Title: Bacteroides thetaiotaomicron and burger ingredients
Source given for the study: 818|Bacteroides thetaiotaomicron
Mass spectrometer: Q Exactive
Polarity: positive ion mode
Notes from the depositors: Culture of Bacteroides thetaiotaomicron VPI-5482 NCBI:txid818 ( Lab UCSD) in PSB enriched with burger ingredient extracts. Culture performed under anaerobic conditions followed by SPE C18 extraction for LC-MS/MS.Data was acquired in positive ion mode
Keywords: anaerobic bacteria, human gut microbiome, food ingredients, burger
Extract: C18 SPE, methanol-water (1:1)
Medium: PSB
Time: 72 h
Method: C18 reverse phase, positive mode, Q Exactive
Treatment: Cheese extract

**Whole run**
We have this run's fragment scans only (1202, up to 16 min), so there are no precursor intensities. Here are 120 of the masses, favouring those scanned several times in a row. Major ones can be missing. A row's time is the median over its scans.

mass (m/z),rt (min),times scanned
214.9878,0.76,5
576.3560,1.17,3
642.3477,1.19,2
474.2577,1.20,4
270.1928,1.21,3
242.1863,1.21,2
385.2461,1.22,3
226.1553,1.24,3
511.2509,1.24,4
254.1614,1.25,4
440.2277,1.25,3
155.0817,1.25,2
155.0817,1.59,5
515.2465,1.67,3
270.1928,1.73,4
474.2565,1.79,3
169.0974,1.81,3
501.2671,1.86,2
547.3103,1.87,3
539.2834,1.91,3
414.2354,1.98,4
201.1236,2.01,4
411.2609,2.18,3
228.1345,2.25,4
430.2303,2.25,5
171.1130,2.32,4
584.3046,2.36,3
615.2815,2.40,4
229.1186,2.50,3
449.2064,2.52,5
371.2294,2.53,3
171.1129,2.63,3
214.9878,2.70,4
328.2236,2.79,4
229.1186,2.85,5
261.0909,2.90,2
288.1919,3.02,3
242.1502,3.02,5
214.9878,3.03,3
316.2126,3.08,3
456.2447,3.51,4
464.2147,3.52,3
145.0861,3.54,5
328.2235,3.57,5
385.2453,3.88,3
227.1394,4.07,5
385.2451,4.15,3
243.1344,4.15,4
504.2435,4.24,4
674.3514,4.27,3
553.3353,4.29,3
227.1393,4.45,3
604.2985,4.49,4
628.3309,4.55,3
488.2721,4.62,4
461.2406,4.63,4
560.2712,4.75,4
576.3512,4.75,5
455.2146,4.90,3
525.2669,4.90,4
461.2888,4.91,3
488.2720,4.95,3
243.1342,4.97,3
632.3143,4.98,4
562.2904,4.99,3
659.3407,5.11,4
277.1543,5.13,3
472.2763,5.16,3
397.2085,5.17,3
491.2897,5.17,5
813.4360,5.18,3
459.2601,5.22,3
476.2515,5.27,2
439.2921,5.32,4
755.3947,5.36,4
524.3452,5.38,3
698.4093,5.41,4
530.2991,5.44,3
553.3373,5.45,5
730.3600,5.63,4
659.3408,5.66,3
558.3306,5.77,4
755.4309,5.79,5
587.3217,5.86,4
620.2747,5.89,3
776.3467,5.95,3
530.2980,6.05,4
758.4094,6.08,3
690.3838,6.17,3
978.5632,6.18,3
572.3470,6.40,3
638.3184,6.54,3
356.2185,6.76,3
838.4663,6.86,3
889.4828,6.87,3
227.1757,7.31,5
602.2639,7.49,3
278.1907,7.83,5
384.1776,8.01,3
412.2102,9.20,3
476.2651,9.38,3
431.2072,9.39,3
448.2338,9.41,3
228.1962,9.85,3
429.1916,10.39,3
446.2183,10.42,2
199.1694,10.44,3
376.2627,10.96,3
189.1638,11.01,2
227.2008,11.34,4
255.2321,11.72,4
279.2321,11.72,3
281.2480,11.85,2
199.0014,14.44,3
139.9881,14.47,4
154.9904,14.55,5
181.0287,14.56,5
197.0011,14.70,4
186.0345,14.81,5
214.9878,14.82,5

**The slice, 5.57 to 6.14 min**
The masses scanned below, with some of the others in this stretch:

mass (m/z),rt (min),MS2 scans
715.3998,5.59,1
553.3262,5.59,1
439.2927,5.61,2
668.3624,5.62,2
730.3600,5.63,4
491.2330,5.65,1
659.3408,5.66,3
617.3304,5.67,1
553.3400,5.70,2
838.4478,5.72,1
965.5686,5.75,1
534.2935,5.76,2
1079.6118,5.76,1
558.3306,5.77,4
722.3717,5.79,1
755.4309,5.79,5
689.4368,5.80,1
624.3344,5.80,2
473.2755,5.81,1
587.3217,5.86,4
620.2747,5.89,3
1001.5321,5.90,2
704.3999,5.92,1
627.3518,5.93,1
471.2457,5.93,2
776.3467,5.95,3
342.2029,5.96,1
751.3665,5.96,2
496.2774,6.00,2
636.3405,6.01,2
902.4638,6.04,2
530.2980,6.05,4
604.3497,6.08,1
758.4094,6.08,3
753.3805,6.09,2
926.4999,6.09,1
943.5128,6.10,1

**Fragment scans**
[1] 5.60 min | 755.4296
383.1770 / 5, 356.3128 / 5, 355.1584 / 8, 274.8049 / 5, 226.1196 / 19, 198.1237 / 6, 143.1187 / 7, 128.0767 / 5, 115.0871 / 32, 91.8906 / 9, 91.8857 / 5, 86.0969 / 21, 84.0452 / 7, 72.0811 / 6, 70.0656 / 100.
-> Ion formula C34H59N8O11+; adduct and structure open. A better scan would help confirm this.
Annotated peaks:
- 70.0656 = C4H8N+
- 72.0811 = C4H10N+
- 84.0452 = C4H6NO+
- 86.0969 = C5H12N+
- 115.0871 = C5H11N2O+
- 143.1187 = C7H15N2O+
- 198.1237 = C9H16N3O2+
- 226.1196 = C10H16N3O3+
- 355.1584 = C10H23N6O8+
- 356.3128 = C17H38N7O+

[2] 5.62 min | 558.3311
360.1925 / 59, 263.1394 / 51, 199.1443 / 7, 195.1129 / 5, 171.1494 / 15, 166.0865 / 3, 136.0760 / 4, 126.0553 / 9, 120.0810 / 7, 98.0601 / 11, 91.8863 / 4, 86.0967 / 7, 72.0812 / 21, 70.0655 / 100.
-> Likely CC(C)C(N)C(=O)NC(C(=O)N1CCCC1C(=O)N1CCCC1C(=O)NC(Cc1ccccc1)C(=O)O)C(C)C or a close isomer (C29H43N5O6, [M+H]+). Class: Polypeptides.
Annotated peaks:
- 70.0655 = C4H8N+
- 72.0812 = C4H10N+
- 86.0967 = C5H12N+
- 98.0601 = C5H8NO+
- 120.0810 = C8H10N+
- 126.0553 = C6H8NO2+
- 171.1494 = C9H19N2O+
- 195.1129 = C10H15N2O2+
- 199.1443 = C10H19N2O2+
- 263.1394 = C14H19N2O3+
- 360.1925 = C19H26N3O4+

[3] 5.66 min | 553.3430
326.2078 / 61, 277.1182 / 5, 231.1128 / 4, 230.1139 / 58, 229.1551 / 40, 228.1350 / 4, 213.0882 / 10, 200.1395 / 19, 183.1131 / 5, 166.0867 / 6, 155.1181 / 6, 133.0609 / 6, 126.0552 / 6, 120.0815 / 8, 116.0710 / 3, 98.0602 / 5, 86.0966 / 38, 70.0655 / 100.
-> Small ions: 166.0867 C9H12NO2+, 155.1181 C8H15N2O+, 126.0552 C6H8NO2+, 120.0815 C8H10N+, 86.0966 C5H12N+, 70.0655 C4H8N+.

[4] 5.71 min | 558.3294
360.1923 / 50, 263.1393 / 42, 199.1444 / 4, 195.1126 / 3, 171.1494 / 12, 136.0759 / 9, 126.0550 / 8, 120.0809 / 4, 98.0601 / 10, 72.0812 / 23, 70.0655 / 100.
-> Likely CC(C)C(N)C(=O)NC(C(=O)N1CCCC1C(=O)N1CCCC1C(=O)NC(Cc1ccccc1)C(=O)O)C(C)C or a close isomer (C29H43N5O6, [M+H]+). Class: Polypeptides.
Annotated peaks:
- 70.0655 = C4H8N+
- 72.0812 = C4H10N+
- 98.0601 = C5H8NO+
- 126.0550 = C6H8NO2+
- 136.0759 = C8H10NO+
- 171.1494 = C9H19N2O+
- 263.1393 = C14H19N2O3+
- 360.1923 = C19H26N3O4+

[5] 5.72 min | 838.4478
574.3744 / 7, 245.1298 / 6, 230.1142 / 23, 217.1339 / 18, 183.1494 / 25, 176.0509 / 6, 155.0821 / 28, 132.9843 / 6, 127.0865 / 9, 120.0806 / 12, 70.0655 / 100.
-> [M+H]+ of C41H59N9O10; a weak lead is CCC(C)C(NC(=O)C1CCCN1C(=O)CNC(=O)C1CCCN1C(=O)C(Cc1ccccc1)NC(=O)C1CCCN1)C(=O)N1CCCC1C(=O)NC(CC(N)=O)C(=O)O or something close to it.
Chance of each structure for C41H59N9O10 [M+H]+:
- CCC(C)C(NC(=O)C1CCCN1C(=O)CNC(=O)C1CCCN1C(=O)C(Cc1ccccc1)NC(=O)C1CCCN1)C(=O)N1CCCC1C(=O)NC(CC(N)=O)C(=O)O: 0.42
- CC(C)CC(NC(=O)C1CCCN1C(=O)CNC(=O)C1CCCN1C(=O)C(Cc1ccccc1)NC(=O)C1CCCN1)C(=O)N1CCCC1C(=O)NC(CC(N)=O)C(=O)O (in silico): 0.03
- something else: 0.55
Annotated peaks:
- 70.0655 = C4H8N+
- 120.0806 = C8H10N+
- 127.0865 = C6H11N2O+
- 155.0821 = C7H11N2O2+
- 183.1494 = C10H19N2O+
- 217.1339 = C13H17N2O+

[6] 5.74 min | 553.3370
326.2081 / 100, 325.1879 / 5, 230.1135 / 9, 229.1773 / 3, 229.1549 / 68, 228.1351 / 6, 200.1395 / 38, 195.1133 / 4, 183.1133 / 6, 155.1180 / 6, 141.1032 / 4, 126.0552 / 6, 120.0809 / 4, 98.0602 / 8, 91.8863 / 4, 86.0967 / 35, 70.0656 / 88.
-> Small ions: 155.1180 C8H15N2O+, 126.0552 C6H8NO2+, 98.0602 C5H8NO+, 86.0967 C5H12N+, 70.0656 C4H8N+.

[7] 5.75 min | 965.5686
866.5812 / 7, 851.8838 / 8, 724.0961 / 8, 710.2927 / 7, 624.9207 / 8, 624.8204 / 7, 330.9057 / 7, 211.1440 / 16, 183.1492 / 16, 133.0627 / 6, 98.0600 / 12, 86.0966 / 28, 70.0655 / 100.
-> Small ions: 98.0600 C5H8NO+, 86.0966 C5H12N+, 70.0655 C4H8N+.

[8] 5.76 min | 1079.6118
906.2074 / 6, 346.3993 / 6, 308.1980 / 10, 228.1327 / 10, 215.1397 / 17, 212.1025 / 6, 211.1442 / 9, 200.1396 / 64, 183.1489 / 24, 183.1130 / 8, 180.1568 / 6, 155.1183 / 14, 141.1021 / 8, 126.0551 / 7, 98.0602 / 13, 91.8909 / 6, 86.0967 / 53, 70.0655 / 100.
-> [M+H]+ of C49H82N12O15; a weak lead is CCC(C)C(NC(=O)C(N)CC(N)=O)C(=O)N1CCCC1C(=O)N1CCCC1C(=O)NC(CC(C)C)C(=O)NC(C(=O)NC(CCC(N)=O)C(=O)NC(C(=O)N1CCCC1C(=O)NC(C(=O)O)C(C)C)C(C)O)C(C)O or something close to it.
Chance of each structure for C49H82N12O15 [M+H]+:
- CCC(C)C(NC(=O)C(N)CC(N)=O)C(=O)N1CCCC1C(=O)N1CCCC1C(=O)NC(CC(C)C)C(=O)NC(C(=O)NC(CCC(N)=O)C(=O)NC(C(=O)N1CCCC1C(=O)NC(C(=O)O)C(C)C)C(C)O)C(C)O: 0.25
- something else: 0.75
Annotated peaks:
- 70.0655 = C4H8N+
- 86.0967 = C5H12N+
- 98.0602 = C5H8NO+
- 126.0551 = C6H8NO2+
- 141.1021 = C7H13N2O+
- 155.1183 = C8H15N2O+
- 183.1130 = C9H15N2O2+
- 183.1489 = C10H19N2O+
- 200.1396 = C9H18N3O2+
- 211.1442 = C11H19N2O2+
- 212.1025 = C9H14N3O3+
- 215.1397 = C10H19N2O3+
- 308.1980 = C16H26N3O3+

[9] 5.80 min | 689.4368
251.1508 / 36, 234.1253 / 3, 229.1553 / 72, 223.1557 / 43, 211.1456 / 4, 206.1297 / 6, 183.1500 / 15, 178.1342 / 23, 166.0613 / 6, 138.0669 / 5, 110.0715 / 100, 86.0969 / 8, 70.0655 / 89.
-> [M+H]+ of C34H56N8O7; a weak lead is CC(C)CC(NC(=O)C1CCCN1C(=O)C(CC(C)C)NC(=O)C1CCCN1C(=O)C(CC(C)C)NC(=O)C(N)Cc1cnc[nH]1)C(=O)O or something close to it.
Chance of each structure for C34H56N8O7 [M+H]+:
- CC(C)CC(NC(=O)C1CCCN1C(=O)C(CC(C)C)NC(=O)C1CCCN1C(=O)C(CC(C)C)NC(=O)C(N)Cc1cnc[nH]1)C(=O)O: 0.31
- CC(C)CC(N)C(=O)NC(Cc1cnc[nH]1)C(=O)NC(CC(C)C)C(=O)N1CCCC1C(=O)NC(CC(C)C)C(=O)N1CCCC1C(=O)O: 0.04
- something else: 0.65
Annotated peaks:
- 70.0655 = C4H8N+
- 86.0969 = C5H12N+
- 110.0715 = C5H8N3+
- 138.0669 = C6H8N3O+
- 166.0613 = C7H8N3O2+
- 178.1342 = C10H16N3+
- 183.1500 = C10H19N2O+
- 206.1297 = C11H16N3O+
- 223.1557 = C11H19N4O+
- 229.1553 = C11H21N2O3+
- 251.1508 = C12H19N4O2+

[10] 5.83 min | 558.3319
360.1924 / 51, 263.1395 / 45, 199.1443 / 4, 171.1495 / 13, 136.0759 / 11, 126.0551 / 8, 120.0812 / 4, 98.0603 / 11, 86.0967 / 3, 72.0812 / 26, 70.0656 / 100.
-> Likely CC(C)C(N)C(=O)NC(C(=O)N1CCCC1C(=O)N1CCCC1C(=O)NC(Cc1ccccc1)C(=O)O)C(C)C or a close isomer (C29H43N5O6, [M+H]+). Class: Polypeptides.
Annotated peaks:
- 70.0656 = C4H8N+
- 72.0812 = C4H10N+
- 98.0603 = C5H8NO+
- 120.0812 = C8H10N+
- 126.0551 = C6H8NO2+
- 136.0759 = C8H10NO+
- 171.1495 = C9H19N2O+
- 199.1443 = C10H19N2O2+
- 263.1395 = C14H19N2O3+
- 360.1924 = C19H26N3O4+

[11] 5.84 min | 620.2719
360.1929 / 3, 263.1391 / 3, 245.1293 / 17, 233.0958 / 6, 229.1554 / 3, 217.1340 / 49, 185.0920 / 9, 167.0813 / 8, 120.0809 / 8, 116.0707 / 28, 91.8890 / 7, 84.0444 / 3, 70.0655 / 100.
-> Small ions: 167.0813 C8H11N2O2+, 120.0809 C8H10N+, 116.0707 C5H10NO2+, 70.0655 C4H8N+.

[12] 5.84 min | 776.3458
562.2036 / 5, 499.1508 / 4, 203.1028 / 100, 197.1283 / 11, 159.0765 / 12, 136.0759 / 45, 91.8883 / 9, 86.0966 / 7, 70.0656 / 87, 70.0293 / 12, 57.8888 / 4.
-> Ion C35H50N7O13+, likely [M+H]+ of C35H49N7O13; structure open. Class: Polypeptides.
Chance of each structure for C35H49N7O13 [M+H]+:
- CC(C)CC(NC(=O)C1CCC(=O)N1)C(=O)NC(CC(=O)O)C(=O)NC(C)C(=O)NC(Cc1ccc(O)cc1)C(=O)N1CCCC1C(=O)NC(CO)C(=O)O (in silico): 0.13
- CCC(C)C(NC(=O)C1CCC(=O)N1)C(=O)NC(CC(=O)O)C(=O)NC(C)C(=O)NC(Cc1ccc(O)cc1)C(=O)N1CCCC1C(=O)NC(CO)C(=O)O (in silico): 0.05
- something else: 0.82
Annotated peaks:
- 70.0293 = C3H4NO+
- 70.0656 = C4H8N+
- 86.0966 = C5H12N+
- 136.0759 = C8H10NO+
- 159.0765 = C6H11N2O3+
- 197.1283 = C10H17N2O2+
- 203.1028 = C8H15N2O4+
- 562.2036 = C26H32N3O11+

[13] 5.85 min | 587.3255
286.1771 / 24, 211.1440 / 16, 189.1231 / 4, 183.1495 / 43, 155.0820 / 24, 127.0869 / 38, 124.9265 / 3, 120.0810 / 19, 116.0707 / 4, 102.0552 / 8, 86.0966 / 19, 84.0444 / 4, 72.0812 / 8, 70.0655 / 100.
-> Small ions: 155.0820 C7H11N2O2+, 127.0869 C6H11N2O+, 120.0810 C8H10N+, 102.0552 C4H8NO2+, 86.0966 C5H12N+, 72.0812 C4H10N+, 70.0655 C4H8N+. Ranked ion formulas (unconfirmed): C22H47N6O12+ 0.19.

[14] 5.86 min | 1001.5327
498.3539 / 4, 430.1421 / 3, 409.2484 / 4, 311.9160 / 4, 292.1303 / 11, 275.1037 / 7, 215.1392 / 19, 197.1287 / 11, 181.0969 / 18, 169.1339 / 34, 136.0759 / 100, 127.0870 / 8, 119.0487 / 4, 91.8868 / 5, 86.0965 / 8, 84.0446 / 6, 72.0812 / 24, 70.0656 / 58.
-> Likely CC(C)CC(NC(=O)C(NC(=O)C1CCCN1C(=O)C(CCC(=O)O)NC(=O)C(CCC(N)=O)NC(=O)C(N)Cc1ccc(O)cc1)C(C)C)C(=O)NCC(=O)N1CCCC1C(=O)NC(C(=O)O)C(C)C or a close isomer (C47H72N10O14, [M+H]+). Class: Carboxylic acids and derivatives.
Annotated peaks:
- 70.0656 = C4H8N+
- 72.0812 = C4H10N+
- 84.0446 = C4H6NO+
- 86.0965 = C5H12N+
- 119.0487 = C8H7O+
- 127.0870 = C6H11N2O+
- 136.0759 = C8H10NO+
- 169.1339 = C9H17N2O+
- 181.0969 = C9H13N2O2+
- 197.1287 = C10H17N2O2+
- 215.1392 = C10H19N2O3+

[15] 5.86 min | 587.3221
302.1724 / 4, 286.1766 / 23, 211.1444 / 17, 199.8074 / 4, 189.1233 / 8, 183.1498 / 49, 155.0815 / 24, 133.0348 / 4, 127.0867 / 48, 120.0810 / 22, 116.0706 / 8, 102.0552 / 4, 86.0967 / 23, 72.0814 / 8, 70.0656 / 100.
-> Small ions: 155.0815 C7H11N2O2+, 127.0867 C6H11N2O+, 120.0810 C8H10N+, 116.0706 C5H10NO2+, 86.0967 C5H12N+, 72.0814 C4H10N+, 70.0656 C4H8N+.

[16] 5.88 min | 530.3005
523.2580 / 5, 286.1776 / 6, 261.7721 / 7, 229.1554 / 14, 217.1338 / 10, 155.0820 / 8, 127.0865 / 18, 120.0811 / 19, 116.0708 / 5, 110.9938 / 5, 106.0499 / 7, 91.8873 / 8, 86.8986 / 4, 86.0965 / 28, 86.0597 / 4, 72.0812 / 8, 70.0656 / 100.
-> [M+H]+ of C27H39N5O6; a weak lead is CCC(C)C(NC(=O)C1CCCN1C(=O)CNC(=O)C1CCCN1C(=O)C(N)Cc1ccccc1)C(=O)O or something close to it. Class: Polypeptides.
Chance of each structure for C27H39N5O6 [M+H]+:
- CCC(C)C(NC(=O)C1CCCN1C(=O)CNC(=O)C1CCCN1C(=O)C(N)Cc1ccccc1)C(=O)O: 0.40
- CC(C)CC(NC(=O)C1CCCN1C(=O)CNC(=O)C1CCCN1C(=O)C(N)Cc1ccccc1)C(=O)O (in silico): 0.04
- something else: 0.56
Annotated peaks:
- 70.0656 = C4H8N+
- 72.0812 = C4H10N+
- 86.0597 = C4H8NO+
- 86.0965 = C5H12N+
- 106.0499 = C3H8NO3+
- 116.0708 = C5H10NO2+
- 120.0811 = C8H10N+
- 127.0865 = C6H11N2O+
- 155.0820 = C7H11N2O2+
- 217.1338 = C13H17N2O+
- 229.1554 = C11H21N2O3+

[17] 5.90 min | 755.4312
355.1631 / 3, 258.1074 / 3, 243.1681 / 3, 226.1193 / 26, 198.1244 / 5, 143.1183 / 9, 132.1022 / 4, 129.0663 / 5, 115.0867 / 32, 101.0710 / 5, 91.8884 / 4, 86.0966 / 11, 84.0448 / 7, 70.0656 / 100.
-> Ion formula C34H59N8O11+; adduct and structure open. A better scan would help confirm this.
Annotated peaks:
- 70.0656 = C4H8N+
- 84.0448 = C4H6NO+
- 86.0966 = C5H12N+
- 101.0710 = C4H9N2O+
- 115.0867 = C5H11N2O+
- 129.0663 = C5H9N2O2+
- 143.1183 = C7H15N2O+
- 198.1244 = C9H16N3O2+
- 226.1193 = C10H16N3O3+

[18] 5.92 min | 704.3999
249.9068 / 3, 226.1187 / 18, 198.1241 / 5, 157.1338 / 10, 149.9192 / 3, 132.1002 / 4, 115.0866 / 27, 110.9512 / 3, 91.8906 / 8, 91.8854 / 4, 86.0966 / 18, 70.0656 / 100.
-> Ion formula C34H54N7O9+; adduct and structure open. Class: Polypeptides.
Annotated peaks:
- 70.0656 = C4H8N+
- 86.0966 = C5H12N+
- 115.0866 = C5H11N2O+
- 157.1338 = C8H17N2O+
- 198.1241 = C9H16N3O2+
- 226.1187 = C10H16N3O3+

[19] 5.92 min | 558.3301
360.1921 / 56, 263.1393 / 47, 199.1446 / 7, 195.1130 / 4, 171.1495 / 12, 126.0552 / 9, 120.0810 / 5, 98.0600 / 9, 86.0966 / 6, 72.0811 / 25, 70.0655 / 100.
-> Likely CC(C)C(N)C(=O)NC(C(=O)N1CCCC1C(=O)N1CCCC1C(=O)NC(Cc1ccccc1)C(=O)O)C(C)C or a close isomer (C29H43N5O6, [M+H]+). Class: Polypeptides.
Annotated peaks:
- 70.0655 = C4H8N+
- 72.0811 = C4H10N+
- 86.0966 = C5H12N+
- 98.0600 = C5H8NO+
- 120.0810 = C8H10N+
- 126.0552 = C6H8NO2+
- 171.1495 = C9H19N2O+
- 195.1130 = C10H15N2O2+
- 199.1446 = C10H19N2O2+
- 263.1393 = C14H19N2O3+
- 360.1921 = C19H26N3O4+

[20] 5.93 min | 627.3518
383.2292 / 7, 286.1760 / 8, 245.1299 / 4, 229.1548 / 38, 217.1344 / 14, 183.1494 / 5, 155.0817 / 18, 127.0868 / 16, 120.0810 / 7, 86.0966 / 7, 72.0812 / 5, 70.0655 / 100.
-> Likely Isoleucine, L-prolyl-phenylalanyl-prolylglycyl-prolyl-, CCC(C)C(NC(=O)C1CCCN1C(=O)CNC(=O)C1CCCN1C(=O)C(Cc1ccccc1)NC(=O)C1CCCN1)C(=O)O or a close isomer (C32H46N6O7, [M+H]+). Class: Polypeptides.
Annotated peaks:
- 70.0655 = C4H8N+
- 72.0812 = C4H10N+
- 86.0966 = C5H12N+
- 120.0810 = C8H10N+
- 127.0868 = C6H11N2O+
- 155.0817 = C7H11N2O2+
- 183.1494 = C10H19N2O+
- 217.1344 = C13H17N2O+
- 229.1548 = C11H21N2O3+
- 286.1760 = C13H24N3O4+
- 383.2292 = C18H31N4O5+

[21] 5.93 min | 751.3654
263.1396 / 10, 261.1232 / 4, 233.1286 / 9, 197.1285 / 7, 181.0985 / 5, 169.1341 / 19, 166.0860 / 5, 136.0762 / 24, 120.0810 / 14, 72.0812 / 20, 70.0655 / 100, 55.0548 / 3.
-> [M+H]+ of C38H50N6O10; a weak lead is CC(C)C(NC(=O)C1CCCN1C(=O)C(N)Cc1ccc(O)cc1)C(=O)NC(CCC(=O)O)C(=O)N1CCCC1C(=O)NC(Cc1ccccc1)C(=O)O or something close to it. Class: Carboxylic acids and derivatives.
Annotated peaks:
- 70.0655 = C4H8N+
- 72.0812 = C4H10N+
- 120.0810 = C8H10N+
- 136.0762 = C8H10NO+
- 166.0860 = C9H12NO2+
- 169.1341 = C9H17N2O+
- 197.1285 = C10H17N2O2+
- 233.1286 = C13H17N2O2+
- 261.1232 = C14H17N2O3+
- 263.1396 = C14H19N2O3+

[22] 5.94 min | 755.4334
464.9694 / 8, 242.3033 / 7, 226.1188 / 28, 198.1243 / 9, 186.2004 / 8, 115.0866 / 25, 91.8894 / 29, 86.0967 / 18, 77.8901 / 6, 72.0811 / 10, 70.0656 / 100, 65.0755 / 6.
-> Ion C34H59N8O11+, likely [M+H]+ of C34H58N8O11; structure open. A better scan would help confirm this.
Annotated peaks:
- 70.0656 = C4H8N+
- 72.0811 = C4H10N+
- 86.0967 = C5H12N+
- 115.0866 = C5H11N2O+
- 198.1243 = C9H16N3O2+
- 226.1188 = C10H16N3O3+

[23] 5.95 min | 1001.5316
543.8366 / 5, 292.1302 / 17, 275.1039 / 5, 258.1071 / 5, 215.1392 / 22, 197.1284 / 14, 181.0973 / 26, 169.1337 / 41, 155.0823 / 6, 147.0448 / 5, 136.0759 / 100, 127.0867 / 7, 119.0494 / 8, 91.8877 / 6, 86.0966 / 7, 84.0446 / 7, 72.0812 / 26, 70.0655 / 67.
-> Likely CC(C)CC(NC(=O)C(NC(=O)C1CCCN1C(=O)C(CCC(=O)O)NC(=O)C(CCC(N)=O)NC(=O)C(N)Cc1ccc(O)cc1)C(C)C)C(=O)NCC(=O)N1CCCC1C(=O)NC(C(=O)O)C(C)C or a close isomer (C47H72N10O14, [M+H]+). Class: Carboxylic acids and derivatives.
Annotated peaks:
- 70.0655 = C4H8N+
- 72.0812 = C4H10N+
- 84.0446 = C4H6NO+
- 86.0966 = C5H12N+
- 119.0494 = C8H7O+
- 127.0867 = C6H11N2O+
- 136.0759 = C8H10NO+
- 147.0448 = C9H7O2+
- 155.0823 = C7H11N2O2+
- 169.1337 = C9H17N2O+
- 181.0973 = C9H13N2O2+
- 197.1284 = C10H17N2O2+
- 215.1392 = C10H19N2O3+

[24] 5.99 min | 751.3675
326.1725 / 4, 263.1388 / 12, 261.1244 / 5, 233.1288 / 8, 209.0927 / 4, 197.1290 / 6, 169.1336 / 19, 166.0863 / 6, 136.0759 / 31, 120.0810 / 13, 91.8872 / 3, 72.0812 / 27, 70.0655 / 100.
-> [M+H]+ of C38H50N6O10; a weak lead is CC(C)C(NC(=O)C1CCCN1C(=O)C(N)Cc1ccc(O)cc1)C(=O)NC(CCC(=O)O)C(=O)N1CCCC1C(=O)NC(Cc1ccccc1)C(=O)O or something close to it. Class: Carboxylic acids and derivatives.
Annotated peaks:
- 70.0655 = C4H8N+
- 72.0812 = C4H10N+
- 120.0810 = C8H10N+
- 136.0759 = C8H10NO+
- 166.0863 = C9H12NO2+
- 169.1336 = C9H17N2O+
- 197.1290 = C10H17N2O2+
- 209.0927 = C10H13N2O3+
- 233.1288 = C13H17N2O2+
- 261.1244 = C14H17N2O3+
- 263.1388 = C14H19N2O3+

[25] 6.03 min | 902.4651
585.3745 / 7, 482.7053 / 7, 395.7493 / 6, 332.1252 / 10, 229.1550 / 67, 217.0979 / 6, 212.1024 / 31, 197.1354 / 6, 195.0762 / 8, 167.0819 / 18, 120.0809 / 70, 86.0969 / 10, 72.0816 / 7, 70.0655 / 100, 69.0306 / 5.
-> [M+H]+ of C42H63N9O13; a weak lead is CCC(C)C(NC(=O)C1CCCN1C(=O)C(CC(N)=O)NC(=O)C1CCCN1C(=O)C(NC(=O)C(CC(=O)O)NC(=O)C(CO)NC(=O)C(N)Cc1ccccc1)C(C)CC)C(=O)O or something close to it. Class: Peptidomimetics.
Chance of each structure for C42H63N9O13 [M+H]+:
- CCC(C)C(NC(=O)C1CCCN1C(=O)C(CC(N)=O)NC(=O)C1CCCN1C(=O)C(NC(=O)C(CC(=O)O)NC(=O)C(CO)NC(=O)C(N)Cc1ccccc1)C(C)CC)C(=O)O: 0.28
- CCC(C)C(NC(=O)C(CC(=O)O)NC(=O)C(CO)NC(=O)C(N)Cc1ccccc1)C(=O)N1CCCC1C(=O)NC(CC(N)=O)C(=O)N1CCCC1C(=O)NC(CC(C)C)C(=O)O (in silico): 0.03
- something else: 0.69
Annotated peaks:
- 70.0655 = C4H8N+
- 72.0816 = C4H10N+
- 86.0969 = C5H12N+
- 120.0809 = C8H10N+
- 167.0819 = C8H11N2O2+
- 195.0762 = C9H11N2O3+
- 212.1024 = C9H14N3O3+
- 217.0979 = C12H13N2O2+
- 229.1550 = C11H21N2O3+

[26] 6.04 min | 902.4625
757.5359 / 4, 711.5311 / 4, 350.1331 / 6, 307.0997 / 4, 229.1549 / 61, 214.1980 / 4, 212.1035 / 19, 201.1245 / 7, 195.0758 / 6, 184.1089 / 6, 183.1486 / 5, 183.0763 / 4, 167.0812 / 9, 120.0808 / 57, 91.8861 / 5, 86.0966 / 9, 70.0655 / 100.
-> [M+H]+ of C42H63N9O13; a weak lead is CCC(C)C(NC(=O)C1CCCN1C(=O)C(CC(N)=O)NC(=O)C1CCCN1C(=O)C(NC(=O)C(CC(=O)O)NC(=O)C(CO)NC(=O)C(N)Cc1ccccc1)C(C)CC)C(=O)O or something close to it. Class: Peptidomimetics.
Chance of each structure for C42H63N9O13 [M+H]+:
- CCC(C)C(NC(=O)C1CCCN1C(=O)C(CC(N)=O)NC(=O)C1CCCN1C(=O)C(NC(=O)C(CC(=O)O)NC(=O)C(CO)NC(=O)C(N)Cc1ccccc1)C(C)CC)C(=O)O: 0.28
- CCC(C)C(NC(=O)C(CC(=O)O)NC(=O)C(CO)NC(=O)C(N)Cc1ccccc1)C(=O)N1CCCC1C(=O)NC(CC(N)=O)C(=O)N1CCCC1C(=O)NC(CC(C)C)C(=O)O (in silico): 0.03
- something else: 0.69
Annotated peaks:
- 70.0655 = C4H8N+
- 86.0966 = C5H12N+
- 120.0808 = C8H10N+
- 167.0812 = C8H11N2O2+
- 183.1486 = C10H19N2O+
- 184.1089 = C8H14N3O2+
- 195.0758 = C9H11N2O3+
- 201.1245 = C9H17N2O3+
- 212.1035 = C9H14N3O3+
- 229.1549 = C11H21N2O3+
- 350.1331 = C12H16N9O4+

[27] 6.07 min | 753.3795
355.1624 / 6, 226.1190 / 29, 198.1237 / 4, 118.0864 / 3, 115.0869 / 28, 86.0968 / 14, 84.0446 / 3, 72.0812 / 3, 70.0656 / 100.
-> Tentative composition C33H53N8O12+. Class: Polypeptides.
Annotated peaks:
- 70.0656 = C4H8N+
- 86.0968 = C5H12N+
- 115.0869 = C5H11N2O+
- 226.1190 = C10H16N3O3+

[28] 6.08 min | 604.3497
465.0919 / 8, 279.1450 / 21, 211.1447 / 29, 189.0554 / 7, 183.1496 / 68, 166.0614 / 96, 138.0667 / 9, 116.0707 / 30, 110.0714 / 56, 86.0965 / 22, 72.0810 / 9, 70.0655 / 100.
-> Small ions: 138.0667 C6H8N3O+, 116.0707 C5H10NO2+, 110.0714 C5H8N3+, 86.0965 C5H12N+, 72.0810 C4H10N+, 70.0655 C4H8N+. Ranked ion formulas (unconfirmed): C34H46N5O5+ 0.09.

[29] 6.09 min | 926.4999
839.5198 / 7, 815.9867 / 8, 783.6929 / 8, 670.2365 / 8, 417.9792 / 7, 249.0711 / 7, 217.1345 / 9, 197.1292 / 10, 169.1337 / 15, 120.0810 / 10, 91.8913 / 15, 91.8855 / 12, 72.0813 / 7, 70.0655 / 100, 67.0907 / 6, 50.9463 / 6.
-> Tentative composition C45H68N9O12+.
Chance of each structure:
- CCC(C)C(NC(=O)C(Cc1ccccc1)NC(=O)C1CCCN1C(=O)C1CCCN1C(=O)C(N)C(C)C)C(=O)NC(CCC(N)=O)C(=O)N1CCCC1C(=O)NC(CCC(=O)O)C(=O)O as [M+H]+: 0.13
- CCC(C)C(NC(=O)C(C)NC(=O)C(C)NC(=O)C(Cc1ccccc1)NC(=O)C(Cc1ccc(O)cc1)NC(=O)C(NC(=O)C(N)CCC(=O)O)C(C)C)C(=O)N1CCCC1C(=O)O as [M+NH4]+: 0.04
- something else: 0.83
Annotated peaks:
- 70.0655 = C4H8N+
- 72.0813 = C4H10N+
- 120.0810 = C8H10N+
- 169.1337 = C9H17N2O+
- 197.1292 = C10H17N2O2+
- 217.1345 = C13H17N2O+
- 670.2365 = C31H36N5O12+

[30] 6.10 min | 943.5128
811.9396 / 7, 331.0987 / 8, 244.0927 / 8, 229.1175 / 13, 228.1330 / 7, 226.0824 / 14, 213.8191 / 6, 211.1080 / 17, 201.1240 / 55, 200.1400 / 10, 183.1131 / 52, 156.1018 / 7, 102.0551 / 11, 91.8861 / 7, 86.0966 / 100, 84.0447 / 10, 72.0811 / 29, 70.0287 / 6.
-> Tentative composition C41H71N10O15+.
Annotated peaks:
- 70.0287 = C3H4NO+
- 72.0811 = C4H10N+
- 84.0447 = C4H6NO+
- 86.0966 = C5H12N+
- 102.0551 = C4H8NO2+
- 156.1018 = C8H14NO2+
- 183.1131 = C9H15N2O2+
- 200.1400 = C9H18N3O2+
- 201.1240 = C9H17N2O3+
- 211.1080 = C10H15N2O3+
- 226.0824 = C9H12N3O4+
- 229.1175 = C8H15N5O3+•
- 244.0927 = C9H14N3O5+

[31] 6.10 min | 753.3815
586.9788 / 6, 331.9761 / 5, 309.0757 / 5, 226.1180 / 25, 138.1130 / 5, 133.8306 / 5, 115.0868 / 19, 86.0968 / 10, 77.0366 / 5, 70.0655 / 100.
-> Tentative composition C33H53N8O12+. A better scan would help confirm this.
Annotated peaks:
- 70.0655 = C4H8N+
- 86.0968 = C5H12N+
- 115.0868 = C5H11N2O+
- 226.1180 = C10H16N3O3+

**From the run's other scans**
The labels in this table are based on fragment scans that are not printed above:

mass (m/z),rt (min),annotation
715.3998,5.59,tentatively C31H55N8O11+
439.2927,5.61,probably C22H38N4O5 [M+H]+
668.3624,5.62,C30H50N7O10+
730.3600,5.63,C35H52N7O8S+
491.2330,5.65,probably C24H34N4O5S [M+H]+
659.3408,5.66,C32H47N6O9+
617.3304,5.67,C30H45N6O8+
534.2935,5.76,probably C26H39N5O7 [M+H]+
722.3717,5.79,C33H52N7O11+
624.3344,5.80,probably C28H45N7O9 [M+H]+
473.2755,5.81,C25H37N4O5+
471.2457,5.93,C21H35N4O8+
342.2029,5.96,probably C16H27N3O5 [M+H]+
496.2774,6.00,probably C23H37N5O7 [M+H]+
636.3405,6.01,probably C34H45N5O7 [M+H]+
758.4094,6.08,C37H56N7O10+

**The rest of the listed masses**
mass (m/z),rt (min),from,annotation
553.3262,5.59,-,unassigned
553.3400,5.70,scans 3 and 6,unassigned
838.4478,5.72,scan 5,"tentatively CCC(C)C(NC(=O)C1CCCN1C(=O)CNC(=O)C1CCCN1C(=O)C(Cc1ccccc1)NC(=O)C1CCCN1)C(=O)N1CCCC1C(=O)NC(CC(N)=O)C(=O)O or an isomer, C41H59N9O10 [M+H]+"
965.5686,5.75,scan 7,unassigned
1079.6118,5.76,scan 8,"tentatively CCC(C)C(NC(=O)C(N)CC(N)=O)C(=O)N1CCCC1C(=O)N1CCCC1C(=O)NC(CC(C)C)C(=O)NC(C(=O)NC(CCC(N)=O)C(=O)NC(C(=O)N1CCCC1C(=O)NC(C(=O)O)C(C)C)C(C)O)C(C)O or an isomer, C49H82N12O15 [M+H]+"
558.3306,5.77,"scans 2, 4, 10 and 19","likely CC(C)C(N)C(=O)NC(C(=O)N1CCCC1C(=O)N1CCCC1C(=O)NC(Cc1ccccc1)C(=O)O)C(C)C or an isomer, C29H43N5O6 [M+H]+"
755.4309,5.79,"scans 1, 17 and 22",probably C34H58N8O11 [M+H]+
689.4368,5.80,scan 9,"tentatively CC(C)CC(NC(=O)C1CCCN1C(=O)C(CC(C)C)NC(=O)C1CCCN1C(=O)C(CC(C)C)NC(=O)C(N)Cc1cnc[nH]1)C(=O)O or an isomer, C34H56N8O7 [M+H]+"
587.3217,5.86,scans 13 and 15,unassigned
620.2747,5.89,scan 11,unassigned
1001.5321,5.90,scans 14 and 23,"likely CC(C)CC(NC(=O)C(NC(=O)C1CCCN1C(=O)C(CCC(=O)O)NC(=O)C(CCC(N)=O)NC(=O)C(N)Cc1ccc(O)cc1)C(C)C)C(=O)NCC(=O)N1CCCC1C(=O)NC(C(=O)O)C(C)C or an isomer, C47H72N10O14 [M+H]+"
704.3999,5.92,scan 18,C34H54N7O9+
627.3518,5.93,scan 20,"likely Isoleucine, L-prolyl-phenylalanyl-prolylglycyl-prolyl- or an isomer, C32H46N6O7 [M+H]+"
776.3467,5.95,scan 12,probably C35H49N7O13 [M+H]+
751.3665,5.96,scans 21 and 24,"tentatively CC(C)C(NC(=O)C1CCCN1C(=O)C(N)Cc1ccc(O)cc1)C(=O)NC(CCC(=O)O)C(=O)N1CCCC1C(=O)NC(Cc1ccccc1)C(=O)O or an isomer, C38H50N6O10 [M+H]+"
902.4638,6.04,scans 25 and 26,"tentatively CCC(C)C(NC(=O)C1CCCN1C(=O)C(CC(N)=O)NC(=O)C1CCCN1C(=O)C(NC(=O)C(CC(=O)O)NC(=O)C(CO)NC(=O)C(N)Cc1ccccc1)C(C)CC)C(=O)O or an isomer, C42H63N9O13 [M+H]+"
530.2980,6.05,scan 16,"tentatively CCC(C)C(NC(=O)C1CCCN1C(=O)CNC(=O)C1CCCN1C(=O)C(N)Cc1ccccc1)C(=O)O or an isomer, C27H39N5O6 [M+H]+"
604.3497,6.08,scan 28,unassigned
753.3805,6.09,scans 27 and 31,tentatively C33H53N8O12+
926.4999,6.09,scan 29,tentatively C45H68N9O12+
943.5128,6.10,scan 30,tentatively C41H71N10O15+